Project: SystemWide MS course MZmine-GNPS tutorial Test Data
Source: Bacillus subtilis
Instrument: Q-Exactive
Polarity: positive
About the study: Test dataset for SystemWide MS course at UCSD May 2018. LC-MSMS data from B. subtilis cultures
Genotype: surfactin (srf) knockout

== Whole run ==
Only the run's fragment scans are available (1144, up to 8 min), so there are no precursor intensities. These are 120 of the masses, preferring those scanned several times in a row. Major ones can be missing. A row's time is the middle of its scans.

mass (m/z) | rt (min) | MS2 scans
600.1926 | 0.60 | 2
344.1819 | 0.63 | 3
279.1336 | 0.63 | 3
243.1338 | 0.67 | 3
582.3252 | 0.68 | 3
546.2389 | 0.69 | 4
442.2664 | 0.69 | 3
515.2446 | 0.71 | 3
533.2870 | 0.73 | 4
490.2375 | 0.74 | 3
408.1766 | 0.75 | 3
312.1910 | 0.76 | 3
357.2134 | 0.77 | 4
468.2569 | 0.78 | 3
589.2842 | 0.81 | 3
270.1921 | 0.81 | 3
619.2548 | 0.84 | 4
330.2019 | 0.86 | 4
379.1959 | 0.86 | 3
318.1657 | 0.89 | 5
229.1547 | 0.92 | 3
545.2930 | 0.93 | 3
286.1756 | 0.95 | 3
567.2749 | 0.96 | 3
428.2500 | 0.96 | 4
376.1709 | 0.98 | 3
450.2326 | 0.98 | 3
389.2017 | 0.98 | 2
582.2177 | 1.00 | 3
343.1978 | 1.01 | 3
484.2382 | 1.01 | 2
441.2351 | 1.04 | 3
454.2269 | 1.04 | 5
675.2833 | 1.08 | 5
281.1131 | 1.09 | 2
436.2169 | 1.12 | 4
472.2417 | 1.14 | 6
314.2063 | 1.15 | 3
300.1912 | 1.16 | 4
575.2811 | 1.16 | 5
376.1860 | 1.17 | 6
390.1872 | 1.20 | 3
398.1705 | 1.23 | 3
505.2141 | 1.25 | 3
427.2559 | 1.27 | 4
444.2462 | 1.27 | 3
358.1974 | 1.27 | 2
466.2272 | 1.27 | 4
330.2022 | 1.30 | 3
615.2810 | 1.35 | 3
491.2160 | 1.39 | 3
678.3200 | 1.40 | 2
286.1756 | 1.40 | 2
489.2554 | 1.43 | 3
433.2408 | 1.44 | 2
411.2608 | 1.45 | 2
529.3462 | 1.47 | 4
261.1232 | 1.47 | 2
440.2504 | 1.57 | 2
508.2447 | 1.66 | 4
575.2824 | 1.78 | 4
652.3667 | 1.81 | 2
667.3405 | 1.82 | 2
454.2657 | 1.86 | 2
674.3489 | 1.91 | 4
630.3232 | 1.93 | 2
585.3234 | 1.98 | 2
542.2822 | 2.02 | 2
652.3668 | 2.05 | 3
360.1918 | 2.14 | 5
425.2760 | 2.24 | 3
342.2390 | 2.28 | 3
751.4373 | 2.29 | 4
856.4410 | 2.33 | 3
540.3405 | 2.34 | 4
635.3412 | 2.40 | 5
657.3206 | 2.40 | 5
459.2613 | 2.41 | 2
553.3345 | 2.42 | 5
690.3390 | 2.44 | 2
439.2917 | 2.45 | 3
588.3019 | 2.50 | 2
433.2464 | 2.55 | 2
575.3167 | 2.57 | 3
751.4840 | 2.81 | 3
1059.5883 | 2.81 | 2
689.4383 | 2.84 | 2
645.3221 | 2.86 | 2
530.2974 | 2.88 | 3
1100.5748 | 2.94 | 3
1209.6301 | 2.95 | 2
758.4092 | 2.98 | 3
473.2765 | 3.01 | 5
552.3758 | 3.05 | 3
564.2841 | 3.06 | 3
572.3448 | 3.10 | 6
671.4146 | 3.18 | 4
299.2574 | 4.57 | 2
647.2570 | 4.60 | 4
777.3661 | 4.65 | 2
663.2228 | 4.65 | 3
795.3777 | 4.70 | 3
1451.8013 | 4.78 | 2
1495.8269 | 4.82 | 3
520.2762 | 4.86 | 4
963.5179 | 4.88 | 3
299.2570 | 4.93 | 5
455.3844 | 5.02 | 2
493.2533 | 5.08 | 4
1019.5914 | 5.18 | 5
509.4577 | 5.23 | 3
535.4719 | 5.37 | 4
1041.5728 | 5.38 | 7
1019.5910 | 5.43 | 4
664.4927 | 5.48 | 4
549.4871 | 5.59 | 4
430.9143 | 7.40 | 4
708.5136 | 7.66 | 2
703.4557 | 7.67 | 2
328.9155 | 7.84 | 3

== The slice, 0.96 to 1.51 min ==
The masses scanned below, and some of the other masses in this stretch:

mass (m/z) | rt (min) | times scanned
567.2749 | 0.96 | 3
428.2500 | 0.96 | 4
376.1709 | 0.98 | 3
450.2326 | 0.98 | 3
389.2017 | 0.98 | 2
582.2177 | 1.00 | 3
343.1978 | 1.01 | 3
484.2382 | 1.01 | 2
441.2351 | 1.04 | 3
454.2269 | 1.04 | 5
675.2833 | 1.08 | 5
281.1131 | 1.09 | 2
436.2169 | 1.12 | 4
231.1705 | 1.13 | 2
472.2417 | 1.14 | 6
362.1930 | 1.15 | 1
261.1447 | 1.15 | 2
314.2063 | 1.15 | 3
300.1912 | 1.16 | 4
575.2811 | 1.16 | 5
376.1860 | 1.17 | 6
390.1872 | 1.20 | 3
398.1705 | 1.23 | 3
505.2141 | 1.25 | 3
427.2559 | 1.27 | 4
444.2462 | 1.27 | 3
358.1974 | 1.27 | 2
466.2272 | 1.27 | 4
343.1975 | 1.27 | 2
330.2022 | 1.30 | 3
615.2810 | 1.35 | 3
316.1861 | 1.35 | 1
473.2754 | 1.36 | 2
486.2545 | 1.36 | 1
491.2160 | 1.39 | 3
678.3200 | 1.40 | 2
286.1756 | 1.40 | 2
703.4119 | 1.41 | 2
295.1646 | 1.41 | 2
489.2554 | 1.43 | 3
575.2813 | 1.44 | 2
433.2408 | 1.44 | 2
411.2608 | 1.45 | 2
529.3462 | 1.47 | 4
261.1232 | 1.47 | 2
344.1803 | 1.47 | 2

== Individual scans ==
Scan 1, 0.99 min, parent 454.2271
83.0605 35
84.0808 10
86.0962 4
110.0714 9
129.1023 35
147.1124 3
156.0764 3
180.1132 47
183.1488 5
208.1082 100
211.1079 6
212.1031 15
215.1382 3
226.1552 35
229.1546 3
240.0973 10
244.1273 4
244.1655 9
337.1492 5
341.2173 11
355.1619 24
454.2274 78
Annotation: By mass alone: 129.1023 C6H13N2O+, 110.0714 C5H8N3+, 84.0808 C5H10N+, 83.0605 C4H7N2+. No confident formula. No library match.

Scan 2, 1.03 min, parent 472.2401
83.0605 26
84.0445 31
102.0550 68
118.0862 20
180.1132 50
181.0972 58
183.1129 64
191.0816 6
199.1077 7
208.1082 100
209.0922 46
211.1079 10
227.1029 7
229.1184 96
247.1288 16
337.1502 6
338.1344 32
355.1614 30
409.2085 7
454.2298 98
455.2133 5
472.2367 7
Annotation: Ion C20H34N5O8+, likely [M+H]+ of C20H33N5O8; structure open.
Fragment ions:
- 472.2367: C20H34N5O8+ precursor
- 455.2133: C20H31N4O8+ loss of NH3
- 454.2298: C20H32N5O7+ loss of H2O
- 409.2085: C19H29N4O6+ loss of CH5NO2
- 355.1614: C15H23N4O6+
- 338.1344: C15H20N3O6+
- 337.1502: C15H21N4O5+
- 247.1288: C10H19N2O5+
- 229.1184: C10H17N2O4+
- 227.1029: C10H15N2O4+
- 211.1079: C10H15N2O3+
- 209.0922: C10H13N2O3+
- 208.1082: C10H14N3O2+
- 199.1077: C9H15N2O3+
- 191.0816: C10H11N2O2+
- 183.1129: C9H15N2O2+
- 181.0972: C9H13N2O2+
- 180.1132: C9H14N3O+
- 118.0862: C5H12NO2+
- 102.0550: C4H8NO2+
- 84.0445: C4H6NO+
- 83.0605: C4H7N2+
Structure candidates for C20H33N5O8 [M+H]+, most likely first:
- CC(C)C(NC(=O)C(CCC(=O)O)NC(=O)C1CCCN1C(=O)C(N)CCC(N)=O)C(=O)O (in silico) 0.13
- CC(C)C(NC(=O)C(CCC(=O)O)NC(=O)C(CCC(N)=O)NC(=O)C1CCCN1)C(=O)O (in silico) 0.03
- other 0.84

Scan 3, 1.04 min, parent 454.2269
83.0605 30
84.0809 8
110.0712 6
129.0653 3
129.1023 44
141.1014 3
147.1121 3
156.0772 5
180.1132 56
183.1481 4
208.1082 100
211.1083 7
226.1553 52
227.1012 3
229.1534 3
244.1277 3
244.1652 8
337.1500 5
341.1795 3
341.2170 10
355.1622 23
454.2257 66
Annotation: Tentative composition C18H33N5NaO7+. Another ion of the same compound would help confirm this.
Fragment ions:
- 454.2257: C18H33N5NaO7+ precursor
- 355.1622: C15H23N4O6+
- 337.1500: C15H21N4O5+
- 244.1652: C11H22N3O3+
- 226.1553: C11H20N3O2+
- 211.1083: C10H15N2O3+
- 208.1082: C10H14N3O2+
- 180.1132: C9H14N3O+
- 156.0772: C6H10N3O2+
- 129.1023: C6H13N2O+
- 110.0712: C5H8N3+
- 84.0809: C5H10N+
- 83.0605: C4H7N2+

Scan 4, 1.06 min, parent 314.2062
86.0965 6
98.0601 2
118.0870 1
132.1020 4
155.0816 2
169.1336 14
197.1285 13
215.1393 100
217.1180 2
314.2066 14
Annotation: [M+H]+ of C15H27N3O4; probably Val-Pro-Val, CC(C)C(N)C(=O)N1CCCC1C(=O)NC(C(=O)O)C(C)C or a near isomer.
Fragment ions:
- 314.2066: C15H28N3O4+ precursor
- 215.1393: C10H19N2O3+ loss of C5H9NO
- 197.1285: C10H17N2O2+
- 169.1336: C9H17N2O+
- 132.1020: C6H14NO2+
- 86.0965: C5H12N+

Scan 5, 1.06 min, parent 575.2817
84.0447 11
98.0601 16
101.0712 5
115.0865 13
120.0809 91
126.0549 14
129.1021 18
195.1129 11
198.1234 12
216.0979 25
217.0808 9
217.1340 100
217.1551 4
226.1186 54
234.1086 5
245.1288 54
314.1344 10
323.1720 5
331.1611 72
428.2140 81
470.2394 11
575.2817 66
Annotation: [M+H]+ of C27H38N6O8; probably NC(=O)CCC(NC(=O)C1CCCN1C(=O)C1CCCN1C(=O)C(N)Cc1ccccc1)C(=O)NC(CO)C(=O)O or a near isomer. Class: Polypeptides.
Fragment ions:
- 575.2817: C27H39N6O8+ precursor
- 470.2394: C24H32N5O5+
- 428.2140: C18H30N5O7+
- 331.1611: C13H23N4O6+
- 323.1720: C15H23N4O4+
- 314.1344: C13H20N3O6+
- 245.1288: C14H17N2O2+
- 234.1086: C8H16N3O5+
- 226.1186: C10H16N3O3+
- 217.1551: C10H21N2O3+
- 217.1340: C13H17N2O+
- 216.0979: C8H14N3O4+
- 198.1234: C9H16N3O2+
- 195.1129: C10H15N2O2+
- 129.1021: C6H13N2O+
- 126.0549: C6H8NO2+
- 120.0809: C8H10N+
- 115.0865: C5H11N2O+
- 101.0712: C4H9N2O+
- 98.0601: C5H8NO+
- 84.0447: C4H6NO+

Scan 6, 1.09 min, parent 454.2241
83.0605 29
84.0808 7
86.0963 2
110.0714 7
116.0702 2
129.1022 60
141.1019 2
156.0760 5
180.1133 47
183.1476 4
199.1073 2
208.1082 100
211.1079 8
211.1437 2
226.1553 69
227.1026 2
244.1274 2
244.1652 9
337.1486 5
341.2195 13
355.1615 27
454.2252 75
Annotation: By mass alone: 129.1022 C6H13N2O+, 110.0714 C5H8N3+, 84.0808 C5H10N+, 83.0605 C4H7N2+. No confident formula. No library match.

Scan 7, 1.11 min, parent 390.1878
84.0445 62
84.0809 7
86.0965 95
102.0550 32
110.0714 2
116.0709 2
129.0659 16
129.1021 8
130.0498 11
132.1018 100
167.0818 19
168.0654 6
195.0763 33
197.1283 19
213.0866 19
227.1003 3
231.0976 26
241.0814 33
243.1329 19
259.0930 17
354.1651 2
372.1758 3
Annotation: [M+H]+ of C16H27N3O8; a weak lead is Glu-Glu-Leu, CC(C)CC(NC(=O)C(CCC(=O)O)NC(=O)C(N)CCC(=O)O)C(=O)O or something close to it.
Fragment ions:
- 259.0930: C10H15N2O6+
- 241.0814: C10H13N2O5+
- 231.0976: C9H15N2O5+
- 213.0866: C9H13N2O4+
- 197.1283: C10H17N2O2+
- 195.0763: C9H11N2O3+
- 168.0654: C8H10NO3+
- 167.0818: C8H11N2O2+
- 132.1018: C6H14NO2+
- 130.0498: C5H8NO3+
- 129.1021: C6H13N2O+
- 129.0659: C5H9N2O2+
- 102.0550: C4H8NO2+
- 86.0965: C5H12N+
- 84.0809: C5H10N+
- 84.0445: C4H6NO+
Structure candidates for C16H27N3O8 [M+H]+, most likely first:
- Glu-Glu-Leu, CC(C)CC(NC(=O)C(CCC(=O)O)NC(=O)C(N)CCC(=O)O)C(=O)O 0.34
- Glu-Glu-Ile, CCC(C)C(NC(=O)C(CCC(=O)O)NC(=O)C(N)CCC(=O)O)C(=O)O 0.10
- other 0.56

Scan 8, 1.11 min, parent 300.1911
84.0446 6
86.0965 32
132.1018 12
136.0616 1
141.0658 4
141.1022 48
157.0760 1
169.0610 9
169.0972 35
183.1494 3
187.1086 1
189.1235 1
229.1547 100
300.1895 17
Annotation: [M+H]+ of C14H25N3O4; a weak lead is Ala-Pro-Ile, CCC(C)C(NC(=O)C1CCCN1C(=O)C(C)N)C(=O)O or something close to it.
Fragment ions:
- 300.1895: C14H26N3O4+ precursor
- 229.1547: C11H21N2O3+ loss of C3H5NO
- 169.0972: C8H13N2O2+
- 169.0610: C7H9N2O3+
- 141.1022: C7H13N2O+
- 141.0658: C6H9N2O2+
- 132.1018: C6H14NO2+
- 86.0965: C5H12N+
- 84.0446: C4H6NO+
Structure candidates for C14H25N3O4 [M+H]+, most likely first:
- Ala-Pro-Ile, CCC(C)C(NC(=O)C1CCCN1C(=O)C(C)N)C(=O)O 0.39
- Ala-Pro-Leu, CC(C)CC(NC(=O)C1CCCN1C(=O)C(C)N)C(=O)O 0.18
- other 0.43

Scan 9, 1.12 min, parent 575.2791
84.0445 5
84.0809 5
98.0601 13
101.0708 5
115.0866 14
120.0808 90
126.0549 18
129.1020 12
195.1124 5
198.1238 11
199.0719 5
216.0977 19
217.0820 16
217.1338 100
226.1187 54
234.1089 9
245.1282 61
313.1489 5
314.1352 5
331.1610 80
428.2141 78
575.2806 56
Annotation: [M+H]+ of C27H38N6O8; probably NC(=O)CCC(NC(=O)C1CCCN1C(=O)C1CCCN1C(=O)C(N)Cc1ccccc1)C(=O)NC(CO)C(=O)O or a near isomer. Class: Polypeptides.
Fragment ions:
- 575.2806: C27H39N6O8+ precursor
- 428.2141: C18H30N5O7+
- 331.1610: C13H23N4O6+
- 314.1352: C13H20N3O6+
- 245.1282: C14H17N2O2+
- 234.1089: C8H16N3O5+
- 226.1187: C10H16N3O3+
- 217.1338: C13H17N2O+
- 217.0820: C8H13N2O5+
- 216.0977: C8H14N3O4+
- 198.1238: C9H16N3O2+
- 195.1124: C10H15N2O2+
- 129.1020: C6H13N2O+
- 126.0549: C6H8NO2+
- 120.0808: C8H10N+
- 115.0866: C5H11N2O+
- 101.0708: C4H9N2O+
- 98.0601: C5H8NO+
- 84.0809: C5H10N+
- 84.0445: C4H6NO+

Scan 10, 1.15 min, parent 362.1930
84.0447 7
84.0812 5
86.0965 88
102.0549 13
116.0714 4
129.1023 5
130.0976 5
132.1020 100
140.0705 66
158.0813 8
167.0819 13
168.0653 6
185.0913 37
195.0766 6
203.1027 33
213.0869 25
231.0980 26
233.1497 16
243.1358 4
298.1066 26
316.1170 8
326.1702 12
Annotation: Ion C15H28N3O7+, likely [M+H]+ of C15H27N3O7; structure open.
Fragment ions:
- 326.1702: C15H24N3O5+ loss of 2 H2O
- 233.1497: C10H21N2O4+
- 231.0980: C9H15N2O5+
- 213.0869: C9H13N2O4+
- 203.1027: C8H15N2O4+
- 195.0766: C9H11N2O3+
- 185.0913: C8H13N2O3+
- 168.0653: C8H10NO3+
- 167.0819: C8H11N2O2+
- 158.0813: C7H12NO3+
- 140.0705: C7H10NO2+
- 132.1020: C6H14NO2+
- 130.0976: C5H12N3O+
- 129.1023: C6H13N2O+
- 116.0714: C5H10NO2+
- 102.0549: C4H8NO2+
- 86.0965: C5H12N+
- 84.0812: C5H10N+
- 84.0447: C4H6NO+
Structure candidates for C15H27N3O7 [M+H]+, most likely first:
- Glu-Thr-Leu, CC(C)CC(NC(=O)C(NC(=O)C(N)CCC(=O)O)C(C)O)C(=O)O 0.07
- Glu-Thr-Ile, CCC(C)C(NC(=O)C(NC(=O)C(N)CCC(=O)O)C(C)O)C(=O)O 0.04
- other 0.89

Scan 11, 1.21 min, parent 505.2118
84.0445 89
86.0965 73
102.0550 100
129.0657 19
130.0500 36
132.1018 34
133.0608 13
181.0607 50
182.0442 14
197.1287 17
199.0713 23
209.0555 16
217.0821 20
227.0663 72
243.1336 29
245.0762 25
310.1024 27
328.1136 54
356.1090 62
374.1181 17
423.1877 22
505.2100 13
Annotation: Ion C20H33N4O11+, likely [M+H]+ of C20H32N4O11; structure open. Class: Polypeptides.
Fragment ions:
- 505.2100: C20H33N4O11+ precursor
- 374.1181: C14H20N3O9+
- 356.1090: C14H18N3O8+
- 328.1136: C13H18N3O7+
- 310.1024: C13H16N3O6+
- 245.0762: C9H13N2O6+
- 243.1336: C11H19N2O4+
- 227.0663: C9H11N2O5+
- 217.0821: C8H13N2O5+
- 209.0555: C9H9N2O4+
- 199.0713: C8H11N2O4+
- 197.1287: C10H17N2O2+
- 182.0442: C8H8NO4+
- 181.0607: C8H9N2O3+
- 133.0608: C4H9N2O3+
- 132.1018: C6H14NO2+
- 130.0500: C5H8NO3+
- 129.0657: C5H9N2O2+
- 102.0550: C4H8NO2+
- 86.0965: C5H12N+
- 84.0445: C4H6NO+

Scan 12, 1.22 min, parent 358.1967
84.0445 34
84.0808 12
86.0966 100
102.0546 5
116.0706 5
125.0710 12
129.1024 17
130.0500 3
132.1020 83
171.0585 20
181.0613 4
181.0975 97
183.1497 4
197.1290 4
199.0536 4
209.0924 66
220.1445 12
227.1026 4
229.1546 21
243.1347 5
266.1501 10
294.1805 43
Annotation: Ion C16H28N3O6+, likely [M+H]+ of C16H27N3O6; structure open.
Fragment ions:
- 294.1805: C15H24N3O3+ loss of CH2O2 + H2O
- 266.1501: C13H20N3O3+ loss of C3H8O3
- 243.1347: C11H19N2O4+
- 229.1546: C11H21N2O3+
- 227.1026: C10H15N2O4+
- 220.1445: C12H18N3O+
- 209.0924: C10H13N2O3+
- 181.0975: C9H13N2O2+
- 132.1020: C6H14NO2+
- 129.1024: C6H13N2O+
- 125.0710: C6H9N2O+
- 116.0706: C5H10NO2+
- 102.0546: C4H8NO2+
- 86.0966: C5H12N+
- 84.0808: C5H10N+
- 84.0445: C4H6NO+

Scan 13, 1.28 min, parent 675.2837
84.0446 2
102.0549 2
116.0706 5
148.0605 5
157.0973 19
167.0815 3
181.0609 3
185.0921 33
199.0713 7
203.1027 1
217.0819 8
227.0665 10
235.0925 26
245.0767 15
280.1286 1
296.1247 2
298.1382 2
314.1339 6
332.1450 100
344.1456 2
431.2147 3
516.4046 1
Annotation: Ion C27H43N6O14+, likely [M+H]+ of C27H42N6O14; structure open. Class: Polypeptides.
Fragment ions:
- 314.1339: C13H20N3O6+
- 245.0767: C9H13N2O6+
- 235.0925: C8H15N2O6+
- 227.0665: C9H11N2O5+
- 217.0819: C8H13N2O5+
- 199.0713: C8H11N2O4+
- 185.0921: C8H13N2O3+
- 157.0973: C7H13N2O2+
- 148.0605: C5H10NO4+
- 116.0706: C5H10NO2+

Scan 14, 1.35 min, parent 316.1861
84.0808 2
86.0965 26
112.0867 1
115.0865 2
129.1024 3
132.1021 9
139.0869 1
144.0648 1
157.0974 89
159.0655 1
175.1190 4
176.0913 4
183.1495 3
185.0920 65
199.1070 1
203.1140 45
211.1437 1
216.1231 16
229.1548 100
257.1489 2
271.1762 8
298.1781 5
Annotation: Ion C14H26N3O5+, likely [M+H]+ of C14H25N3O5; structure open.
Fragment ions:
- 229.1548: C11H21N2O3+ loss of C3H5NO2
- 216.1231: C10H18NO4+
- 185.0920: C8H13N2O3+
- 157.0974: C7H13N2O2+
- 132.1021: C6H14NO2+
- 86.0965: C5H12N+

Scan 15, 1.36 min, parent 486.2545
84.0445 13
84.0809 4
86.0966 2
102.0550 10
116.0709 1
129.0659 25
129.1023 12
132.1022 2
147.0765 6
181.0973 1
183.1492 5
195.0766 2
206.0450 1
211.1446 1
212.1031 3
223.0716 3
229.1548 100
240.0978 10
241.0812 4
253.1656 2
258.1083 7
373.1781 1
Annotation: The ion is C21H36N5O8+.
Fragment ions:
- 258.1083: C10H16N3O5+
- 240.0978: C10H14N3O4+
- 229.1548: C11H21N2O3+
- 183.1492: C10H19N2O+
- 147.0765: C5H11N2O3+
- 129.1023: C6H13N2O+
- 129.0659: C5H9N2O2+
- 102.0550: C4H8NO2+
- 84.0809: C5H10N+
- 84.0445: C4H6NO+

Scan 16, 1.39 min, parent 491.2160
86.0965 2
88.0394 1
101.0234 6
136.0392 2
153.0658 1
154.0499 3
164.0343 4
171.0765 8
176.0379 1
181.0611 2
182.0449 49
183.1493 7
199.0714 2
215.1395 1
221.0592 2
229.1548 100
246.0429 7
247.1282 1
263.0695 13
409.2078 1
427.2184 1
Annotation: The ion is C20H35N4O8S+.
Fragment ions:
- 246.0429: C9H12NO5S+
- 229.1548: C11H21N2O3+
- 183.1493: C10H19N2O+
- 182.0449: C8H8NO4+
- 171.0765: C7H11N2O3+
- 164.0343: C8H6NO3+
- 101.0234: C4H5O3+

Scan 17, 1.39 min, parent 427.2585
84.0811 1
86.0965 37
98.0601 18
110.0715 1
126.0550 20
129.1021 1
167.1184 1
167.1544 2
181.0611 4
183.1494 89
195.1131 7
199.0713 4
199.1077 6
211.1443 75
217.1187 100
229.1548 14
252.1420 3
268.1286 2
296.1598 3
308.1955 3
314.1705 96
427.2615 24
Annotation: By mass alone: 126.0550 C6H8NO2+, 98.0601 C5H8NO+, 86.0965 C5H12N+. No confident formula. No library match.

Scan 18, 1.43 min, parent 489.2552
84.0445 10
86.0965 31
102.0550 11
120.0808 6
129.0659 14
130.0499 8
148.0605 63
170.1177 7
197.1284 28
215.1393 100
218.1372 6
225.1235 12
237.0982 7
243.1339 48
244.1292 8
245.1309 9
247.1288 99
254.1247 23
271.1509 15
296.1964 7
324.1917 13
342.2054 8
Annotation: Ion C21H37N4O9+, likely [M+H]+ of C21H36N4O9; structure open.
Fragment ions:
- 324.1917: C16H26N3O4+
- 296.1964: C15H26N3O3+
- 271.1509: C9H23N2O7+
- 254.1247: C9H20NO7+
- 247.1288: C10H19N2O5+
- 244.1292: C10H18N3O4+
- 243.1339: C11H19N2O4+
- 237.0982: C10H13N4O3+
- 225.1235: C11H17N2O3+
- 215.1393: C10H19N2O3+
- 197.1284: C10H17N2O2+
- 170.1177: C9H16NO2+
- 148.0605: C5H10NO4+
- 130.0499: C5H8NO3+
- 129.0659: C5H9N2O2+
- 120.0808: C8H10N+
- 102.0550: C4H8NO2+
- 86.0965: C5H12N+
- 84.0445: C4H6NO+

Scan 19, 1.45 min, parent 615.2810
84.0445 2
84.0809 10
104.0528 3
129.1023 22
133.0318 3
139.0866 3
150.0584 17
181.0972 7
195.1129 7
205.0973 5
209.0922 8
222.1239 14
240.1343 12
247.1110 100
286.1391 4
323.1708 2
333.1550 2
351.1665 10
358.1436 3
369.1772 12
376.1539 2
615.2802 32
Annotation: Ion C26H43N6O9S+, likely [M+H]+ of C26H42N6O9S; structure open.
Fragment ions:
- 615.2802: C26H43N6O9S+ precursor
- 369.1772: C16H25N4O6+
- 240.1343: C11H18N3O3+
- 222.1239: C11H16N3O2+
- 209.0922: C10H13N2O3+
- 205.0973: C11H13N2O2+
- 195.1129: C10H15N2O2+
- 181.0972: C9H13N2O2+
- 150.0584: C5H12NO2S+
- 129.1023: C6H13N2O+
- 84.0809: C5H10N+
Structure candidates for C26H42N6O9S [M+H]+, most likely first:
- CSCCC(NC(=O)C1CCCN1C(=O)C(CCC(=O)O)NC(=O)C(CCCCN)NC(=O)C1CCC(=O)N1)C(=O)O (in silico) 0.23
- other 0.77

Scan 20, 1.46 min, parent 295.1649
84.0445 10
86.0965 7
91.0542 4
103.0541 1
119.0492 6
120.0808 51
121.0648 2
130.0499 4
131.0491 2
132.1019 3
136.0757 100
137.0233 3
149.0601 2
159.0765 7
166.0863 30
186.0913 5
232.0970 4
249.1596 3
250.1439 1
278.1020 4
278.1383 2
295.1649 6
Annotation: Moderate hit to H-Tyr-Leu-OH, CC(C)CC(NC(=O)C(N)Cc1ccc(O)cc1)C(=O)O; C15H22N2O4 as [M+H]+. The formula is firmer than the structure. (Carboxylic acids and derivatives).
Fragment ions:
- 295.1649: C15H23N2O4+ precursor
- 278.1383: C15H20NO4+ loss of NH3
- 250.1439: C14H20NO3+ loss of CH3NO
- 249.1596: C14H21N2O2+ loss of CH2O2
- 166.0863: C9H12NO2+
- 136.0757: C8H10NO+
- 132.1019: C6H14NO2+
- 121.0648: C8H9O+
- 120.0808: C8H10N+
- 119.0492: C8H7O+
- 91.0542: C7H7+
- 86.0965: C5H12N+
- 84.0445: C4H6NO+

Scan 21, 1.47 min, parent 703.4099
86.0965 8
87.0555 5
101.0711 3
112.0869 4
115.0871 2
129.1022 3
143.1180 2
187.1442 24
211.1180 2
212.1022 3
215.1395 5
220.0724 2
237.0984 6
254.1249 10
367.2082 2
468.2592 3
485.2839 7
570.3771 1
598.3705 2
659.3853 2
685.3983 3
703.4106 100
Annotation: Formula only (level 4): C38H51FN8O4, [M+H]+.
Fragment ions:
- 703.4106: C38H52FN8O4+ precursor
- 685.3983: C38H50FN8O3+ loss of H2O
- 659.3853: C36H48FN8O3+ loss of C2H4O
- 570.3771: C30H48N7O4+
- 215.1395: C10H19N2O3+
- 212.1022: C9H14N3O3+
- 187.1442: C9H19N2O2+
- 143.1180: C7H15N2O+
- 129.1022: C6H13N2O+
- 115.0871: C5H11N2O+
- 112.0869: C5H10N3+
- 101.0711: C4H9N2O+
- 87.0555: C3H7N2O+
- 86.0965: C5H12N+

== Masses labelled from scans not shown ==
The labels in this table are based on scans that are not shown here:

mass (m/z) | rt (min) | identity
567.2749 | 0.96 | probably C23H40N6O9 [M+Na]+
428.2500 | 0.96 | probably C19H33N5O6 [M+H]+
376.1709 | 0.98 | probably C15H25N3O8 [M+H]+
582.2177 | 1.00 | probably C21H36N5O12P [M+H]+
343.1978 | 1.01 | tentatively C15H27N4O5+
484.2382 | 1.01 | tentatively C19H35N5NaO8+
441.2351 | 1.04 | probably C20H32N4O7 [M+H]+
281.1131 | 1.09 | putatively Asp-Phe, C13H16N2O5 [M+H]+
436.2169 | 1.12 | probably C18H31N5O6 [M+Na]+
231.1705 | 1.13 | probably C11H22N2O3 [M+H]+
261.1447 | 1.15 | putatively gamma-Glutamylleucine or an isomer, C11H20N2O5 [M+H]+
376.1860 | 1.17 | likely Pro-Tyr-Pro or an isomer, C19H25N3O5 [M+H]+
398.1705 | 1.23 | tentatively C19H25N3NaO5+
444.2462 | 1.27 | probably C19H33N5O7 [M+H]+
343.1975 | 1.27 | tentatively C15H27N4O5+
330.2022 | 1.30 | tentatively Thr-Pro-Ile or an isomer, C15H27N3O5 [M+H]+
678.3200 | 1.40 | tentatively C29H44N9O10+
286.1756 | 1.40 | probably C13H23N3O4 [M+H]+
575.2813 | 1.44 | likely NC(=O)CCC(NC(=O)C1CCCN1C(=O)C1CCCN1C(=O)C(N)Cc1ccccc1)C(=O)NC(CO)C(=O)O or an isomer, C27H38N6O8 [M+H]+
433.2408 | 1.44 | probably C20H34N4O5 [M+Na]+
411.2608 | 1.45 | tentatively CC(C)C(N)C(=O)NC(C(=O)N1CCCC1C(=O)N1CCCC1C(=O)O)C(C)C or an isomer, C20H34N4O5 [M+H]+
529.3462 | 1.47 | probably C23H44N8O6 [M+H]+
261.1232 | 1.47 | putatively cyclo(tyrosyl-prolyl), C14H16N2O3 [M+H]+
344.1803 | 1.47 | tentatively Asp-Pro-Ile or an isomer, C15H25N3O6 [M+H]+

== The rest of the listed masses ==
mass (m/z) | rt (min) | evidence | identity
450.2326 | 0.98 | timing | probably [M+Na]+ of the molecule that gives 428.2500 (C19H33N5O6)
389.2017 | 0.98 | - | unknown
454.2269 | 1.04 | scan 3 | tentatively C18H33N5NaO7+
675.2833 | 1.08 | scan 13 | probably C27H42N6O14 [M+H]+
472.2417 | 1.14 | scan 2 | probably C20H33N5O8 [M+H]+
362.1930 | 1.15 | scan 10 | probably C15H27N3O7 [M+H]+
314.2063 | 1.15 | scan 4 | likely Val-Pro-Val or an isomer, C15H27N3O4 [M+H]+
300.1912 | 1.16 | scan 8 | tentatively Ala-Pro-Ile or an isomer, C14H25N3O4 [M+H]+
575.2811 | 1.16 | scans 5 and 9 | likely NC(=O)CCC(NC(=O)C1CCCN1C(=O)C1CCCN1C(=O)C(N)Cc1ccccc1)C(=O)NC(CO)C(=O)O or an isomer, C27H38N6O8 [M+H]+
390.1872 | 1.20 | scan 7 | tentatively Glu-Glu-Leu or an isomer, C16H27N3O8 [M+H]+
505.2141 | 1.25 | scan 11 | probably C20H32N4O11 [M+H]+
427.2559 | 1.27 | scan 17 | unknown
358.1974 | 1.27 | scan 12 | probably C16H27N3O6 [M+H]+
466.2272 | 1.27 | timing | probably [M+Na]+ of the molecule that gives 444.2462 (C19H33N5O7)
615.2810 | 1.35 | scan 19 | probably C26H42N6O9S [M+H]+
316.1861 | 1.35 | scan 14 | probably C14H25N3O5 [M+H]+
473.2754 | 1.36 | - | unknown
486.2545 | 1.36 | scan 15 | C21H36N5O8+
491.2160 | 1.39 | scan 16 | C20H35N4O8S+
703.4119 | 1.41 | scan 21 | probably C38H51FN8O4 [M+H]+
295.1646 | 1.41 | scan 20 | tentatively H-Tyr-Leu-OH or an isomer, C15H22N2O4 [M+H]+
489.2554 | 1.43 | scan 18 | probably C21H36N4O9 [M+H]+

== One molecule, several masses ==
- At 0.96 min, 2 masses probably come from one molecule, C19H33N5O6: 428.2500 [M+H]+ and 450.2326 [M+Na]+.
- At 1.27 min, 2 masses probably come from one molecule, C19H33N5O7: 444.2462 [M+H]+ and 466.2272 [M+Na]+.